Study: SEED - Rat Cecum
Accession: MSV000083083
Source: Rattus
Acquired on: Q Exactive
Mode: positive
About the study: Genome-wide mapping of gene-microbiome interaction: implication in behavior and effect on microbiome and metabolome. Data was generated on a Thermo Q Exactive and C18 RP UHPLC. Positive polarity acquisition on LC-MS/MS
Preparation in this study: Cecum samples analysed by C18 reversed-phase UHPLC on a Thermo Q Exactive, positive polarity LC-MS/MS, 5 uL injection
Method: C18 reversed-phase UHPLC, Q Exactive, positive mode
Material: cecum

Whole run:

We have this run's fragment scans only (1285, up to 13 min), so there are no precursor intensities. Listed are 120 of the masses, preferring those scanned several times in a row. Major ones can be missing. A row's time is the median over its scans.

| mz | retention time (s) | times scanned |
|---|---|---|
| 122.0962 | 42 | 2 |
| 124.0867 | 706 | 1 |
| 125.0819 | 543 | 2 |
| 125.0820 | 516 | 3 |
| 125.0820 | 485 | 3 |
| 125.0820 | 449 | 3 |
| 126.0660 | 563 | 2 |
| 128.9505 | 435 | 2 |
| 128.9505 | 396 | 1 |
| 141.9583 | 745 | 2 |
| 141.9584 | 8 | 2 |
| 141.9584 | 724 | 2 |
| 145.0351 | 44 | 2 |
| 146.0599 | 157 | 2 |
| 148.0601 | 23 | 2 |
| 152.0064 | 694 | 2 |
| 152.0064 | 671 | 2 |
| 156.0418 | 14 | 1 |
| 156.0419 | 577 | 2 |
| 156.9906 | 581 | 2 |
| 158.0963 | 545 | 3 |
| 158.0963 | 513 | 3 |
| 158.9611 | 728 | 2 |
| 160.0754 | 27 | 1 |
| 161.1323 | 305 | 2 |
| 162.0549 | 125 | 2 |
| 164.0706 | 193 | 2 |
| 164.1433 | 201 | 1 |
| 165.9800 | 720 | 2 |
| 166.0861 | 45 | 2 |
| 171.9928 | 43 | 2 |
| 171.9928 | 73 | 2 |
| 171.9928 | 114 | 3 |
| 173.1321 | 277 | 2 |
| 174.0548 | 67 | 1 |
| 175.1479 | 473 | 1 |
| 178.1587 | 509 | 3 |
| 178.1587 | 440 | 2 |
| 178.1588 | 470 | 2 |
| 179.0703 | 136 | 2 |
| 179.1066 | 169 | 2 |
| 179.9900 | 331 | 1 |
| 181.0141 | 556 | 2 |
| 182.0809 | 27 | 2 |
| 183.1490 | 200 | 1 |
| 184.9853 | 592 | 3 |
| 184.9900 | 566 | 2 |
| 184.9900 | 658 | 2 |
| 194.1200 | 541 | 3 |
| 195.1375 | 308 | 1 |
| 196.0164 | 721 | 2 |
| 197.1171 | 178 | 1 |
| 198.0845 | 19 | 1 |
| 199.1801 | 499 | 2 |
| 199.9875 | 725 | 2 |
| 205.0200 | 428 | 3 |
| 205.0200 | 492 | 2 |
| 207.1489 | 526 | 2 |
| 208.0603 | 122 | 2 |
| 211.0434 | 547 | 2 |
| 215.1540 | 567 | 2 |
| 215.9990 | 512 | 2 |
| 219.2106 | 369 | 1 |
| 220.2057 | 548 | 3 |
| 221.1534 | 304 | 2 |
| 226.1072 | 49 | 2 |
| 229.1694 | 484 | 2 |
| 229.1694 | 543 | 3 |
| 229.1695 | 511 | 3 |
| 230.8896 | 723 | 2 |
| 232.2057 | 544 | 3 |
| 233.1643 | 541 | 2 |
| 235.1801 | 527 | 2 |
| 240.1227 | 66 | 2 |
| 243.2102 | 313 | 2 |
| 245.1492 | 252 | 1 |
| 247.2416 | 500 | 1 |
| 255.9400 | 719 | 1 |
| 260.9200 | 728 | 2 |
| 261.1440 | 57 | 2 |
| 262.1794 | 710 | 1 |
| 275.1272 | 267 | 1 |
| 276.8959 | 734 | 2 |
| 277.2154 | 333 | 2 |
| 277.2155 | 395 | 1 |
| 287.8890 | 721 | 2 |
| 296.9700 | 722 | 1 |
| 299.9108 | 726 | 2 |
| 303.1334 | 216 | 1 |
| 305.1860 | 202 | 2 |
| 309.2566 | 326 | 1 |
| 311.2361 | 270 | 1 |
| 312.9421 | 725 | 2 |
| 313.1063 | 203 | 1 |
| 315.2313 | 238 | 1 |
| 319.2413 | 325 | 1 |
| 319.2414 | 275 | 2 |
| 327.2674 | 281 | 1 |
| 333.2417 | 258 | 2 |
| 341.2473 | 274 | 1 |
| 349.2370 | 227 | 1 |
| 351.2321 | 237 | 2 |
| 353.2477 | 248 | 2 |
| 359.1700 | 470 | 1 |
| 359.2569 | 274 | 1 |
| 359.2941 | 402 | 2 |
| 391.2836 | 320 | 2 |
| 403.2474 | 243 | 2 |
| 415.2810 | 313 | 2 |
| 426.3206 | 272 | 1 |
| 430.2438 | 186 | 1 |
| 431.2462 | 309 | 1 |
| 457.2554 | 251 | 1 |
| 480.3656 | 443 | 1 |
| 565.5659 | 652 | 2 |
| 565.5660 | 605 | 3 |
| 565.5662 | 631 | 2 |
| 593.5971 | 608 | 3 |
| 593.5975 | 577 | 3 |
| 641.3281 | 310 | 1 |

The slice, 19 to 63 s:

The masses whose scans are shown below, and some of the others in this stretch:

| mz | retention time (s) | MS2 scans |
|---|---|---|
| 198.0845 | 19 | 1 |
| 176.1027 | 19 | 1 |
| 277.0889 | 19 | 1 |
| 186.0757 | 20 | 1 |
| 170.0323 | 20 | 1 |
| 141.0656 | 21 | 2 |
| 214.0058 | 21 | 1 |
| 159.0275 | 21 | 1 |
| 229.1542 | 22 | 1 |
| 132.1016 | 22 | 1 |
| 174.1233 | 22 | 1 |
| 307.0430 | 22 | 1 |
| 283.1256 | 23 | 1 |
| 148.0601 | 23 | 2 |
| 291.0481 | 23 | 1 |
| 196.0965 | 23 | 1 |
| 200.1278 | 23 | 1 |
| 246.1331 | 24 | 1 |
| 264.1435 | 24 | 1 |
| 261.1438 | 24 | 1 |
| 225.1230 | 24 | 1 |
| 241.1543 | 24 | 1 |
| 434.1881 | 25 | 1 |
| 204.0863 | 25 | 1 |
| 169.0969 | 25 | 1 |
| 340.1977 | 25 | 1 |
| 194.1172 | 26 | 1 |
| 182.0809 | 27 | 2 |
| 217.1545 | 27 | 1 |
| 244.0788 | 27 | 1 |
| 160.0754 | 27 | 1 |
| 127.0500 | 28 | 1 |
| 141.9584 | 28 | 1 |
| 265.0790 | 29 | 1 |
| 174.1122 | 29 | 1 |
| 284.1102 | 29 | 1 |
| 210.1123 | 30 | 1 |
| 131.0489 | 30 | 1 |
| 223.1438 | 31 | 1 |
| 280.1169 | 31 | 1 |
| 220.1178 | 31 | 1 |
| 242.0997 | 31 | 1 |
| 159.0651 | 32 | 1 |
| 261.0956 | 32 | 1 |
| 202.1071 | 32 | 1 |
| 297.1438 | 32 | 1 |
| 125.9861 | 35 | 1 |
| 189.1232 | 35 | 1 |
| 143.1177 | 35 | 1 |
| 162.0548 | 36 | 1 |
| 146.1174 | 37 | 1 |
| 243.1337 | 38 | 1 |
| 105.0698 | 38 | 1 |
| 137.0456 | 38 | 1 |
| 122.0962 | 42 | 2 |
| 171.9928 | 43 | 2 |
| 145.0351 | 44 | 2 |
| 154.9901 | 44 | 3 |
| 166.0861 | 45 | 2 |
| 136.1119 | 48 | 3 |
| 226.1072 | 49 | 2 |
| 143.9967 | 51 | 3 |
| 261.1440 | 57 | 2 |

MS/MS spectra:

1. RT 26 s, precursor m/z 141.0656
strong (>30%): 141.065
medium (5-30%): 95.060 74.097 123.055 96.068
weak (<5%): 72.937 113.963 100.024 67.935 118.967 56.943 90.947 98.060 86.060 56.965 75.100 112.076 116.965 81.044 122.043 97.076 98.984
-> Precursor loses H2O to 123.055, HNCO to 98.060, CH2O2 to 95.060. Ion C6H9N2O2+, likely [M+H]+ of C6H8N2O2; structure open.

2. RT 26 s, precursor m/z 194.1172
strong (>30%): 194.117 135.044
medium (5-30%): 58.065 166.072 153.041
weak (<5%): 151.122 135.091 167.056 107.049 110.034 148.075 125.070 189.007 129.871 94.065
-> Precursor loses C3H9N to 135.044. Ion C11H16NO2+, likely [M+H]+ of C11H15NO2; structure open. A better scan would help confirm this. Estimated probability 0.86.

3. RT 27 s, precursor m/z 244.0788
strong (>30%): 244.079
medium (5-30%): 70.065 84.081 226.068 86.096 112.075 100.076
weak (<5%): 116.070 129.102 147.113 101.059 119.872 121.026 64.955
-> Precursor loses H2O to 226.068. Fragment formulas: 226.068 C8H13NNaO5+, 84.081 C5H10N+, 70.065 C4H8N+. Ion formula probably C8H15NNaO6+. Estimated probability 0.66.

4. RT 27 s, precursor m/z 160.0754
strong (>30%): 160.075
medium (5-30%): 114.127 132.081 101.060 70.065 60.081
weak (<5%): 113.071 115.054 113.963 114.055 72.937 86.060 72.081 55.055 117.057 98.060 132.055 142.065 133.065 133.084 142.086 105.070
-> Precursor loses CO to 132.081, CH3NO to 115.054. Peaks explained: 132.081 C9H10N+, 115.054 C9H7+, 55.055 C4H7+. Ion C10H10NO+, likely [M+H]+ of C10H9NO; structure open.

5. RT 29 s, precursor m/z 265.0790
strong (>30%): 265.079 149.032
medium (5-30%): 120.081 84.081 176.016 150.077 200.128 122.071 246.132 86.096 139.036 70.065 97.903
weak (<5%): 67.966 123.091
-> Fragment formulas: 149.032 C5H6N2NaO2+, 139.036 C5H8NaO3+, 120.081 C8H10N+, 86.096 C5H12N+, 84.081 C5H10N+, 70.065 C4H8N+. [M+Na]+ of C10H14N2O5, probably Thymidine, Cc1cn(C2CC(O)C(CO)O2)c(=O)[nH]c1=O. Estimated probability 0.78. Likely class: Pyrimidine nucleosides.
Ranked candidates for C10H14N2O5 [M+Na]+: Thymidine, Cc1cn(C2CC(O)C(CO)O2)c(=O)[nH]c1=O (0.78); not listed (0.22)

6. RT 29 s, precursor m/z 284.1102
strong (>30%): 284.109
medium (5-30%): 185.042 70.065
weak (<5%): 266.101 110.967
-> Precursor loses H2O to 266.101. Fragment formulas: 185.042 C12H9S+, 70.065 C4H8N+. Ion formula probably C17H18NOS+. Estimated probability 0.66.
Ranked candidates for C17H17NOS [M+H]+: 3-(dimethylamino)-1-(3-phenylsulfanylphenyl)prop-2-en-1-one, CN(C)C=CC(=O)c1cccc(Sc2ccccc2)c1 (0.07); 3-(dimethylamino)-1-(4-phenylsulfanylphenyl)prop-2-en-1-one, CN(C)C=CC(=O)c1ccc(Sc2ccccc2)cc1 (0.03); not listed (0.90)

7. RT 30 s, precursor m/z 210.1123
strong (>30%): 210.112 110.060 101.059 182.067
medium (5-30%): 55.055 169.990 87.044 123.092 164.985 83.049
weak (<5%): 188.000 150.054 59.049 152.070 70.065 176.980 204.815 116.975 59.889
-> Assigned product ions: 110.060 C6H8NO+, 101.059 C5H9O2+, 55.055 C4H7+. Ion formula probably C11H16NO3+. Estimated probability 0.54.

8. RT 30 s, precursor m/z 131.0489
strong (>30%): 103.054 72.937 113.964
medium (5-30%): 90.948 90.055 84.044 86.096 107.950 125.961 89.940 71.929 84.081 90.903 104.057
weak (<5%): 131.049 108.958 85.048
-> Precursor loses CO to 103.054. Low-mass fragments fit 103.054 C8H7+, 84.081 C5H10N+. No confident formula. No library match.

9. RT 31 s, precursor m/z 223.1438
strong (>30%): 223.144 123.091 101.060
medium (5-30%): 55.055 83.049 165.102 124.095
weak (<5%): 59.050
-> Assigned ions: 123.091 C7H11N2+, 101.060 C5H9O2+, 83.049 C5H7O+, 55.055 C4H7+. Ion formula probably C12H19N2O2+. Estimated probability 0.84.

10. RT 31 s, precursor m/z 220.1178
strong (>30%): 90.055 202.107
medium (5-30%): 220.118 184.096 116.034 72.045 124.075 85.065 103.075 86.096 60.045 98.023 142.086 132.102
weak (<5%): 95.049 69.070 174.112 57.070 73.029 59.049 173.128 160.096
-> [M+H]+ of pantothenic acid (C9H17NO5); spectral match. CC(C)(CO)C(O)C(=O)NCCC(=O)O. Belongs to Organic oxygen compounds > Organooxygen compounds.

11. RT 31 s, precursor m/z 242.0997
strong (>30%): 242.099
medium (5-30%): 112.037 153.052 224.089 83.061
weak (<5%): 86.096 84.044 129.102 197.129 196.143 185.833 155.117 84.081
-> Comes out with scan 10, and together they fit one molecule, C9H17NO5, as [M+H]+ there and [M+Na]+ here. Precursor loses H2O to 224.089. Fragment formulas: 224.089 C9H15NNaO4+, 153.052 C6H10NaO3+, 112.037 C3H7NNaO2+, 86.096 C5H12N+. [M+Na]+ of C9H17NO5, probably pantothenic acid, CC(C)(CO)C(O)C(=O)NCCC(=O)O. Estimated probability 0.88. Likely class: Organooxygen compounds.
Ranked candidates for C9H17NO5 [M+Na]+: pantothenic acid, CC(C)(CO)C(O)C(=O)NCCC(=O)O (0.88); not listed (0.12)

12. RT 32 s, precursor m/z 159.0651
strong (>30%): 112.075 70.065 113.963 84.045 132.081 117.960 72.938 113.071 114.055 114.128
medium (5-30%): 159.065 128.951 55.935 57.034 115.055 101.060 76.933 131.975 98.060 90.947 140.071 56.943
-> Low-mass fragments fit 114.055 C5H8NO2+, 113.071 C5H9N2O+, 101.060 C5H9O2+, 84.045 C4H6NO+, 57.034 C3H5O+. Often a marker: 84.045 (glutamate or glutamine fragment); isomers are possible. No confident formula. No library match.

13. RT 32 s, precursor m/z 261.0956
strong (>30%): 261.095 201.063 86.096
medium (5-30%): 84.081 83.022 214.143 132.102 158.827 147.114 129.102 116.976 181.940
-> Ion formula probably C14H14NO4+. The selected precursor is its M+1 isotope peak.

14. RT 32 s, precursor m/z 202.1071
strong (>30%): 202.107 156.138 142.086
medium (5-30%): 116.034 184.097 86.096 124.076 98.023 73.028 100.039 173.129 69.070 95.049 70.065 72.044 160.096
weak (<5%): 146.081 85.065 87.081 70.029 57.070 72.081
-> Appears at about the same time as scan 10, and together they fit one molecule, C9H17NO5, as [M+H]+ there and [M+H-H2O]+ here. Precursor loses H2O to 184.097, C2H2O to 160.096, C2H4O2 to 142.086, C5H8O4 to 70.065. Fragments: 184.097 C9H14NO3+, 142.086 C7H12NO2+, 124.076 C7H10NO+, 116.034 C4H6NO3+, 98.023 C4H4NO2+, 86.096 C5H12N+. [M+H-H2O]+ of C9H17NO5, probably pantothenic acid, CC(C)(CO)C(O)C(=O)NCCC(=O)O. Estimated probability 0.88. Likely class: Organooxygen compounds.
Ranked candidates for C9H17NO5 [M+H-H2O]+: pantothenic acid, CC(C)(CO)C(O)C(=O)NCCC(=O)O (0.88); not listed (0.12)

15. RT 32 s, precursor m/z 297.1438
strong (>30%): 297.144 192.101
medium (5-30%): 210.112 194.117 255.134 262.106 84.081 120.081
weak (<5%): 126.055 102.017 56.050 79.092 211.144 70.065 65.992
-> Precursor loses C2H2O to 255.134. Fragments: 255.134 C12H19N2O4+, 210.112 C11H16NO3+, 194.117 C11H16NO2+, 192.101 C11H14NO2+. Ion C14H21N2O5+, likely [M+H]+ of C14H20N2O5; structure open. Estimated probability 0.83. Likely class: Carboxylic acids and derivatives.
Ranked candidates for C14H20N2O5 [M+H]+: CC(=O)NC(CCCCn1cc(O)c(=O)cc1C)C(=O)O (in silico) (0.10); CC(=O)NC(CCCCn1ccc(=O)c(O)c1C)C(=O)O (in silico) (0.05); CC(=O)NC(CCCCNCC(=O)c1ccco1)C(=O)O (in silico) (0.03); not listed (0.82)

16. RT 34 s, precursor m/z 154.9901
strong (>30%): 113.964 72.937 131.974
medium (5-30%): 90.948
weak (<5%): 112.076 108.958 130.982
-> Reads as inorganic or metal-containing ion. Estimated probability 0.80.

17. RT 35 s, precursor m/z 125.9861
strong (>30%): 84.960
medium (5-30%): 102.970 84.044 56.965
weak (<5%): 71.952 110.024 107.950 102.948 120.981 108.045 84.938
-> Likely calcium adduct ion: CaC3H4NO2+. Estimated probability 0.65.

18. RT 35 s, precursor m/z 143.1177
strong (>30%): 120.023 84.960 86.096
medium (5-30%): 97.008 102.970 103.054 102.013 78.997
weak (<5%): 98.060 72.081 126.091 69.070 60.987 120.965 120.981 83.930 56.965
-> Ion C7H15N2O+, likely [M+H]+ of C7H14N2O; structure open. Much of the strong signal is not assigned to this ion.

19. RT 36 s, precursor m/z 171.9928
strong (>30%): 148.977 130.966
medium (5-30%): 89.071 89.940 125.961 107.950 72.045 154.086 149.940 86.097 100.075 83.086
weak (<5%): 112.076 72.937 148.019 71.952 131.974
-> Reads as inorganic or metal-containing ion. Estimated probability 0.80.

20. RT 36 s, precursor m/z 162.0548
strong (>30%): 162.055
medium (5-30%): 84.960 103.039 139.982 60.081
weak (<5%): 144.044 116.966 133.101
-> Precursor loses H2O to 144.044. Composition C9H8NO2+; not identified further.

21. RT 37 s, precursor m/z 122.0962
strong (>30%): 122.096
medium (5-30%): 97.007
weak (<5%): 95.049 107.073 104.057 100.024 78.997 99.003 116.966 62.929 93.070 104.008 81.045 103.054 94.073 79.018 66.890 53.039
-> Fragments: 93.070 C7H9+, 53.039 C4H5+. Ion formula probably C8H12N+.

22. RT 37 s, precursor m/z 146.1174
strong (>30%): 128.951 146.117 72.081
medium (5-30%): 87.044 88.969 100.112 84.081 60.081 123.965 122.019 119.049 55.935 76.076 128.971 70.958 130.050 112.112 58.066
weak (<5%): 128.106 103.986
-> Precursor loses CH2O2 to 100.112, C3H9N to 87.044. Fragments: 100.112 C6H14N+, 87.044 C4H7O2+, 84.081 C5H10N+, 72.081 C4H10N+. Composition C7H16NO2+; not identified further.

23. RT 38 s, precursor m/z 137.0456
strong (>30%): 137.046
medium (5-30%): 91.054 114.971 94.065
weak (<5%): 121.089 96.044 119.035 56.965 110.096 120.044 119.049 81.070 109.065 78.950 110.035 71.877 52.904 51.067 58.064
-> Precursor loses H2O to 119.035, HCN to 110.035. Assigned product ions: 119.035 C5H3N4+, 110.035 C4H4N3O+. Composition C5H5N4O+; not identified further.

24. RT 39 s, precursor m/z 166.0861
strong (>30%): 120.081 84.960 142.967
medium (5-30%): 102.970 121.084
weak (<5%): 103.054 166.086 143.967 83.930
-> Precursor loses CH2O2 to 120.081. [M+H]+ of C9H11NO2, probably Phenylalanine, NC(Cc1ccccc1)C(=O)O. Estimated probability 0.86. Likely class: Carboxylic acids and derivatives.
Ranked candidates for C9H11NO2 [M+H]+: Phenylalanine, NC(Cc1ccccc1)C(=O)O (0.86); not listed (0.14)

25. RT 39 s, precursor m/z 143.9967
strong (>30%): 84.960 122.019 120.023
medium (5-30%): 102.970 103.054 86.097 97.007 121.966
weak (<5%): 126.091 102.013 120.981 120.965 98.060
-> Reads as inorganic or metal-containing ion. A better scan would help confirm this. Estimated probability 0.78.

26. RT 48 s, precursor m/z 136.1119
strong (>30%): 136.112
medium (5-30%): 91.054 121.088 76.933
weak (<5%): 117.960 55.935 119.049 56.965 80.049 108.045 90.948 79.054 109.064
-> Precursor loses C2H7N to 91.054, C4H8 to 80.049. Assigned product ions: 91.054 C7H7+, 80.049 C5H6N+, 79.054 C6H7+. Composition C9H14N+; not identified further.

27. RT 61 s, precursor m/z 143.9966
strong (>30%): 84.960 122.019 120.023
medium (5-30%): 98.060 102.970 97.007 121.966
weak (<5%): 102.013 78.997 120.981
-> Reads as inorganic or metal-containing ion. A better scan would help confirm this. Estimated probability 0.78.

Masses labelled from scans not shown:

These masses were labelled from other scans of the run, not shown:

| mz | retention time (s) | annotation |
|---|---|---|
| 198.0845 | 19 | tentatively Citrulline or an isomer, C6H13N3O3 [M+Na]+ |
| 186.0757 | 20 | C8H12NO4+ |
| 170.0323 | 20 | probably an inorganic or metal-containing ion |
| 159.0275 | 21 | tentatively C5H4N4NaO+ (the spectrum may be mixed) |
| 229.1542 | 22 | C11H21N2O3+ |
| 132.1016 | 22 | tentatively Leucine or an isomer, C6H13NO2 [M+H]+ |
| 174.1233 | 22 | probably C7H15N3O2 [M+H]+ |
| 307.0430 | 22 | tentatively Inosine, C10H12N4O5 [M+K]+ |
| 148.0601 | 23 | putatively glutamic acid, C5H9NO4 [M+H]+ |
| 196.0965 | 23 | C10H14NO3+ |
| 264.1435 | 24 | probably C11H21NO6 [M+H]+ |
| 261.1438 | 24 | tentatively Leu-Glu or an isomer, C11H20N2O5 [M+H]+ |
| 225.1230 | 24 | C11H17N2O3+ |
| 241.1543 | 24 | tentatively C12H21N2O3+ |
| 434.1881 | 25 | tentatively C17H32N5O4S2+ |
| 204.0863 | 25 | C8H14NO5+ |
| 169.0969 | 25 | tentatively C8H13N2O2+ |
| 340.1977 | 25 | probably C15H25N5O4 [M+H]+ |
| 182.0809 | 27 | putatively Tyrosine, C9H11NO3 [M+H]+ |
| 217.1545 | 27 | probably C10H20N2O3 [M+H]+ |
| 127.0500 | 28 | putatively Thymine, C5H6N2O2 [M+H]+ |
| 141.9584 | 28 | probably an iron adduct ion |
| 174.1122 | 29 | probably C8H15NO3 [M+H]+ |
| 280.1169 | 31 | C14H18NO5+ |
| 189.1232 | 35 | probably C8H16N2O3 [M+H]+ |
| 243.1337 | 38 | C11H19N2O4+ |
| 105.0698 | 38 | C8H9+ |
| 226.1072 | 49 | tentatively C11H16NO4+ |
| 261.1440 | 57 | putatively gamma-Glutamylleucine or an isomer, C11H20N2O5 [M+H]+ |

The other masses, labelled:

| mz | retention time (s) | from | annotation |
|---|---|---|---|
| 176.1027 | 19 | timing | probably [M+H]+ of the molecule that gives 198.0845 (tentatively Citrulline or an isomer) |
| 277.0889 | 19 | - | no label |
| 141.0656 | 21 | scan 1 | probably C6H8N2O2 [M+H]+ |
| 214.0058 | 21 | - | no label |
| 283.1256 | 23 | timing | probably [M+Na]+ of the molecule that gives 261.1438 (tentatively Leu-Glu or an isomer) |
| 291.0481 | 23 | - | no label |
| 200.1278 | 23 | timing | probably [M+H-NH3]+ of the molecule that gives 217.1545 (C10H20N2O3) |
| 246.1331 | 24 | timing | probably [M+H-H2O]+ of the molecule that gives 264.1435 (C11H21NO6) |
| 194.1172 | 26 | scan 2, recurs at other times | probably C11H15NO2 [M+H]+ (perhaps background, or a peak's tail) |
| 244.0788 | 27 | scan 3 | tentatively C8H15NNaO6+ |
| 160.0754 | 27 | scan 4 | probably C10H9NO [M+H]+ |
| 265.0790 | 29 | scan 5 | likely Thymidine, C10H14N2O5 [M+Na]+ |
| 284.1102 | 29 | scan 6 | tentatively C17H18NOS+ |
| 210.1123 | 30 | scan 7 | tentatively C11H16NO3+ |
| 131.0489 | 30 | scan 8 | no label |
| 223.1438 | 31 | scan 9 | tentatively C12H19N2O2+ |
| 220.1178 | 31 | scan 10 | putatively pantothenic acid, C9H17NO5 [M+H]+ |
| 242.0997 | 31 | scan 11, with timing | probably [M+Na]+ of the molecule that gives 220.1178 (putatively pantothenic acid) |
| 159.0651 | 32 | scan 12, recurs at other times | no label (perhaps background, or a peak's tail) |
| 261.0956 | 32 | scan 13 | perhaps an isotope peak of C14H14NO4+ |
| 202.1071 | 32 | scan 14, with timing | probably [M+H-H2O]+ of the molecule that gives 220.1178 (putatively pantothenic acid) |
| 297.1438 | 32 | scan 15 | probably C14H20N2O5 [M+H]+ |
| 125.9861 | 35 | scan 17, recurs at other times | probably a calcium adduct ion (perhaps background, or a peak's tail) |
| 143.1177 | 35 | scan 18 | probably C7H14N2O [M+H]+ (the spectrum may be mixed) |
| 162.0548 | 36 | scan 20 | probably C9H8NO2+ |
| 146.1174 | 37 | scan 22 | probably C7H16NO2+ |
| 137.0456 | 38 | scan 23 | probably C5H5N4O+ |
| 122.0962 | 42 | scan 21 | tentatively C8H12N+ |
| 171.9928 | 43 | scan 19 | probably an inorganic or metal-containing ion |
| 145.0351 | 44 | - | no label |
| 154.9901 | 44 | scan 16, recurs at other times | probably an inorganic or metal-containing ion (perhaps background, or a peak's tail) |
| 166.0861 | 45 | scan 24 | likely Phenylalanine, C9H11NO2 [M+H]+ |
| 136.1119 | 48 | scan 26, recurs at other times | probably C9H14N+ (perhaps background, or a peak's tail) |
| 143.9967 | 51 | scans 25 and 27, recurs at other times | probably an inorganic or metal-containing ion (perhaps background, or a peak's tail) |

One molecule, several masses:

- At 19 s, 2 masses probably come from one molecule, tentatively Citrulline or an isomer (C6H13N3O3): 198.0845 [M+Na]+ and 176.1027 [M+H]+.
- At 24 s, 2 masses probably come from one molecule, C11H21NO6: 264.1435 [M+H]+ and 246.1331 [M+H-H2O]+.
- At 24 s, 2 masses probably come from one molecule, tentatively Leu-Glu or an isomer (C11H20N2O5): 261.1438 [M+H]+ and 283.1256 [M+Na]+.
- At 27 s, 2 masses probably come from one molecule, C10H20N2O3: 217.1545 [M+H]+ and 200.1278 [M+H-NH3]+.
- At 31 s, 3 masses probably come from one molecule, putatively pantothenic acid (C9H17NO5): 220.1178 [M+H]+, 242.0997 [M+Na]+ and 202.1071 [M+H-H2O]+.